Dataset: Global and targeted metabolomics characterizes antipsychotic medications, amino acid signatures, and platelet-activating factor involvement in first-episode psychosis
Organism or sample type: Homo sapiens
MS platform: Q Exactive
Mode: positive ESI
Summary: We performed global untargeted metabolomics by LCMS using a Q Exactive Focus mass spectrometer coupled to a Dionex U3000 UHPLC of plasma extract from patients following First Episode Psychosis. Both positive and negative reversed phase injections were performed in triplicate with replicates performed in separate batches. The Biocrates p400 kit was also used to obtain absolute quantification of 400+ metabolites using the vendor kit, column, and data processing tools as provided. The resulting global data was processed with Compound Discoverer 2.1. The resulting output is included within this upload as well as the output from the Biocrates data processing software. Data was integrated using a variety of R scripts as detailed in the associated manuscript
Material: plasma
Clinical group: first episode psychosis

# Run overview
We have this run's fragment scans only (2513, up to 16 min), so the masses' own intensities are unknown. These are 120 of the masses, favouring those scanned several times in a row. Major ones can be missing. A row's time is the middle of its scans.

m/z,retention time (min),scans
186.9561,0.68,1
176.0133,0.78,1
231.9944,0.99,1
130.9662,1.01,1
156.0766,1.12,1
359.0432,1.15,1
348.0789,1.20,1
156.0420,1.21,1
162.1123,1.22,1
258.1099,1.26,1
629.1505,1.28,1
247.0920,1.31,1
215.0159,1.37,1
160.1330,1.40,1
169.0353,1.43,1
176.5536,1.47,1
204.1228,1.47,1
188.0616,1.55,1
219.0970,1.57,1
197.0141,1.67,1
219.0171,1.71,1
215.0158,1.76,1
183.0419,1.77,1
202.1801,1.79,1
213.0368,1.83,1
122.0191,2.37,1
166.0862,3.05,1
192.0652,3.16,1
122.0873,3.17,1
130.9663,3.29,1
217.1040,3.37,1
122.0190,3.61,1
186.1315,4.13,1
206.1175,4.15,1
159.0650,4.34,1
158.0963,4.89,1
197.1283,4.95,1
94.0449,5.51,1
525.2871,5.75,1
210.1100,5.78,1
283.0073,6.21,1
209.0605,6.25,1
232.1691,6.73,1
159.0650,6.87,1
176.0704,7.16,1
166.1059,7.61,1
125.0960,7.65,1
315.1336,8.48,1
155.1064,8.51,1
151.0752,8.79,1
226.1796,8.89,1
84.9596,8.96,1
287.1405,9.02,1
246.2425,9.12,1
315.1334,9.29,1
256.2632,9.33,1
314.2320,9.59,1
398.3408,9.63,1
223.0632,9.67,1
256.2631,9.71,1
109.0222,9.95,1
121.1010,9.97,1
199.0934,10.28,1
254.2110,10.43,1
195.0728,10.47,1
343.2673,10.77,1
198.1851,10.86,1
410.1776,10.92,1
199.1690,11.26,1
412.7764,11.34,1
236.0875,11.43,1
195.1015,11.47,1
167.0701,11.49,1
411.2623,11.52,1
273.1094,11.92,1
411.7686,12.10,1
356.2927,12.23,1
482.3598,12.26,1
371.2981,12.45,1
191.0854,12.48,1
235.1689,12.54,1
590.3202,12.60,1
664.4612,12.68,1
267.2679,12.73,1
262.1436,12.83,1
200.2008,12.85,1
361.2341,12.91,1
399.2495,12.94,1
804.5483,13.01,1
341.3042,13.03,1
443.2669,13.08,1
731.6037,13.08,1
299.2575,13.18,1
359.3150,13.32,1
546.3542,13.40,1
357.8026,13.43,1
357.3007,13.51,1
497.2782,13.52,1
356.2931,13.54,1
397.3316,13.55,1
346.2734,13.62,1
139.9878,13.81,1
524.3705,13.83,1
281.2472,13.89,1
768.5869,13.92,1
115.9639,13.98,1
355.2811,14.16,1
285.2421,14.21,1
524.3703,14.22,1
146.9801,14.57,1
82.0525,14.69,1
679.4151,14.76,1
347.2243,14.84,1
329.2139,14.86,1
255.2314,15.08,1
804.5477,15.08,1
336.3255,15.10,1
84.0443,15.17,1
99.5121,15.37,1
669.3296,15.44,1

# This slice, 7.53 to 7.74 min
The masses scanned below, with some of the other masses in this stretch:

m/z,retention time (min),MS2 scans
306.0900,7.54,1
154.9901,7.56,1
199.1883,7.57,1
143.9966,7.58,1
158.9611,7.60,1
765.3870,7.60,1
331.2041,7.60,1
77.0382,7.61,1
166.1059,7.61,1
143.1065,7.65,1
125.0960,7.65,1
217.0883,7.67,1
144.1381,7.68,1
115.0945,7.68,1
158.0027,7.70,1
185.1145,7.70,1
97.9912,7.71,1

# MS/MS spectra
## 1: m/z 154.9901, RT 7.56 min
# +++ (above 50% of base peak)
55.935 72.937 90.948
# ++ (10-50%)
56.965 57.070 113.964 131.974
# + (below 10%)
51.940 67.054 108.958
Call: Reads as inorganic or metal-containing ion. (p = 0.80)

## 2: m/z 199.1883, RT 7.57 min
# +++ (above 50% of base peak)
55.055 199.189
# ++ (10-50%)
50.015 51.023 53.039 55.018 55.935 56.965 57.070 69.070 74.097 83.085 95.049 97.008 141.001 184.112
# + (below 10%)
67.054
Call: C12H24NO+; most likely C12H23NO as [M+H]+. No structure assigned. The selected precursor is its M+1 isotope peak. (p = 0.91)

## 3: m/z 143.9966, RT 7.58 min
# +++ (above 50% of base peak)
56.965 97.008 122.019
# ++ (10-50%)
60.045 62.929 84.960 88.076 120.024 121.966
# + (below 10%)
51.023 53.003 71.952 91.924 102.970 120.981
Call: Reads as inorganic or metal-containing ion. This scan alone may not settle the call. (p = 0.78)

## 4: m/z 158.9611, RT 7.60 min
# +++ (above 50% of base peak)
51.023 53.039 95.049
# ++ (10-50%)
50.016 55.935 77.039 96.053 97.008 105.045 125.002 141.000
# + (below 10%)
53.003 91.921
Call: Unknown.

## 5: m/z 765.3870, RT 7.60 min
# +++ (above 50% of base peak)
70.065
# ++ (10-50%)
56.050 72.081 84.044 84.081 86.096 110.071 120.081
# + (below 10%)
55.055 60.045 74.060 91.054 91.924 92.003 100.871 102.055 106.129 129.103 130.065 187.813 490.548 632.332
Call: Small ions: 130.065 C9H8N+, 129.103 C6H13N2O+, 120.081 C8H10N+, 110.071 C5H8N3+, 102.055 C4H8NO2+, 91.054 C7H7+, 86.096 C5H12N+, 84.081 C5H10N+, 84.044 C4H6NO+, 74.060 C3H8NO+, 72.081 C4H10N+, 70.065 C4H8N+, 60.045 C2H6NO+, 56.050 C3H6N+, 55.055 C4H7+. Commonly read as 120.081 (phenylalanine immonium), 110.071 (histidine immonium), 86.096 (leucine or isoleucine immonium), though other structures fit.

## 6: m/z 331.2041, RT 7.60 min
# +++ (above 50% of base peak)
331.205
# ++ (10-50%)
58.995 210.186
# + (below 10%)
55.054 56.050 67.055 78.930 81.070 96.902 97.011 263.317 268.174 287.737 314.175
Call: C16H31N2O3S+; most likely C16H30N2O3S as [M+H]+. No structure assigned. This scan alone may not settle the call. (p = 0.76).
Peak assignments:
  331.205 = C16H31N2O3S+ (precursor)
  268.174 = C15H26NOS+ (loss of CH5NO2)
  210.186 = C13H24NO+
  97.011 = C5H5S+
  81.070 = C6H9+
  67.055 = C5H7+
  58.995 = C2H3S+
  56.050 = C3H6N+
  55.054 = C4H7+

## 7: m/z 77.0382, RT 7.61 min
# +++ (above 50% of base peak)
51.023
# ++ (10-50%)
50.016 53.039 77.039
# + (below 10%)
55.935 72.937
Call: Tentatively Phenol, Oc1ccccc1 (C6H6O, [M+H-H2O]+). (p = 0.68).
Candidates for C6H6O [M+H-H2O]+, with the chance of each:
  Phenol, Oc1ccccc1: 0.68
  something else: 0.32
Peak assignments:
  77.039 = C6H5+ (precursor)
  51.023 = C4H3+ (loss of C2H2)
  50.016 = C4H2+•

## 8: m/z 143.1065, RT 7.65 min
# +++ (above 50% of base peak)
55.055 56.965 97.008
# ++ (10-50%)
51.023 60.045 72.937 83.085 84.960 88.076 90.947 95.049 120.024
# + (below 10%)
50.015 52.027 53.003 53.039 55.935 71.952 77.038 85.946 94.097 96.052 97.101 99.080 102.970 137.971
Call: C8H15O2+; most likely C8H14O2 as [M+H]+. No structure assigned. Some main peaks are unassigned, so the spectrum may be mixed.

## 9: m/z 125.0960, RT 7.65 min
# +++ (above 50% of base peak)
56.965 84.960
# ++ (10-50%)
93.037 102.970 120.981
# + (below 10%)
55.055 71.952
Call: Composition C8H13O+; not identified further. Another ion of the same compound would help confirm this. Some main peaks are unassigned, so the spectrum may be mixed.

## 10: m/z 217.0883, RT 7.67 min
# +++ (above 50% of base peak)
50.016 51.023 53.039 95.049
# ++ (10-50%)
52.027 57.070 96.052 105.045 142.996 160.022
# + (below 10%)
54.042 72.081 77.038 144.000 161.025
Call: Small ions: 95.049 C6H7O+, 57.070 C4H9+, 53.039 C4H5+, 51.023 C4H3+. Ranked ion formulas (unconfirmed): C10H17O3S+ 0.14.

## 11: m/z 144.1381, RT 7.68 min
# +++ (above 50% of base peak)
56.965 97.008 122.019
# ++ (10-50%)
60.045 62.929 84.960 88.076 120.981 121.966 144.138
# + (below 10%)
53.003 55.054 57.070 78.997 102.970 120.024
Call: Composition C8H18NO+; not identified further. This scan alone may not settle the call. Some main peaks are unassigned, so the spectrum may be mixed.

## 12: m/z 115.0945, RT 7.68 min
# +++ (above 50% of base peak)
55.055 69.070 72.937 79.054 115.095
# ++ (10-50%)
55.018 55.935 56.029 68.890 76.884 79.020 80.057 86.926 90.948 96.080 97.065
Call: Tentatively Caprolactam, OC1=NCCCCC1 (C6H11NO, [M+H]+). The selected precursor is its M+1 isotope peak. (p = 0.67)

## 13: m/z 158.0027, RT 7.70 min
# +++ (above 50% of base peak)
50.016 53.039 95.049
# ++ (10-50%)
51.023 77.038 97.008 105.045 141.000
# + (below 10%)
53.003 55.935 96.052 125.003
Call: Small ions: 53.039 C4H5+, 51.023 C4H3+.

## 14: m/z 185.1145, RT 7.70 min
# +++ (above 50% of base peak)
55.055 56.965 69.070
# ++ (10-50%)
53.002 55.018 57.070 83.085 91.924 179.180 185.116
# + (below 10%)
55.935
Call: Tentative composition C8H18NaO3+. This scan alone may not settle the call. (p = 0.74).
Peak assignments:
  185.116 = C8H18NaO3+ (precursor)
  83.085 = C6H11+
  69.070 = C5H9+
  57.070 = C4H9+
  55.055 = C4H7+
  55.018 = C3H3O+

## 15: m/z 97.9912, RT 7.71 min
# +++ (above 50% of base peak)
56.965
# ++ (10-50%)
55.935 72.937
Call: Reads as inorganic or metal-containing ion. (p = 0.80)

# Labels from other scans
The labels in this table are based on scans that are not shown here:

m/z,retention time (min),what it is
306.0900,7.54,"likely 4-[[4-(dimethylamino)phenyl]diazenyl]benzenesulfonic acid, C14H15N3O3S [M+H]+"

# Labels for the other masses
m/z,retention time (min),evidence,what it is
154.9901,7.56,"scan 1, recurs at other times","probably an inorganic or metal-containing ion (perhaps background, or a peak's tail)"
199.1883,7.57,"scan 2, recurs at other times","perhaps an isotope peak of C12H24NO+ (perhaps background, or a peak's tail)"
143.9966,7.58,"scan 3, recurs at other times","probably an inorganic or metal-containing ion (perhaps background, or a peak's tail)"
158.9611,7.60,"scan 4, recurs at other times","unknown (perhaps background, or a peak's tail)"
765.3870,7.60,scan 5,unknown
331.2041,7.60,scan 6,probably C16H30N2O3S [M+H]+
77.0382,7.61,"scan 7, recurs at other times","tentatively Phenol, C6H6O [M+H-H2O]+ (perhaps background, or a peak's tail)"
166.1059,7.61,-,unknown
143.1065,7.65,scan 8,probably C8H14O2 [M+H]+ (the spectrum may be mixed)
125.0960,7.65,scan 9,probably C8H13O+ (the spectrum may be mixed)
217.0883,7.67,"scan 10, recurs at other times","unknown (perhaps background, or a peak's tail)"
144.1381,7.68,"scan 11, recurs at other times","probably C8H18NO+ (the spectrum may be mixed) (perhaps background, or a peak's tail)"
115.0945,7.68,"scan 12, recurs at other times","perhaps an isotope peak of C6H12NO+ (perhaps background, or a peak's tail)"
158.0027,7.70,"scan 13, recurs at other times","unknown (perhaps background, or a peak's tail)"
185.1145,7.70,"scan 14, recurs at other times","tentatively C8H18NaO3+ (perhaps background, or a peak's tail)"
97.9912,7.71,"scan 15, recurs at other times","probably an inorganic or metal-containing ion (perhaps background, or a peak's tail)"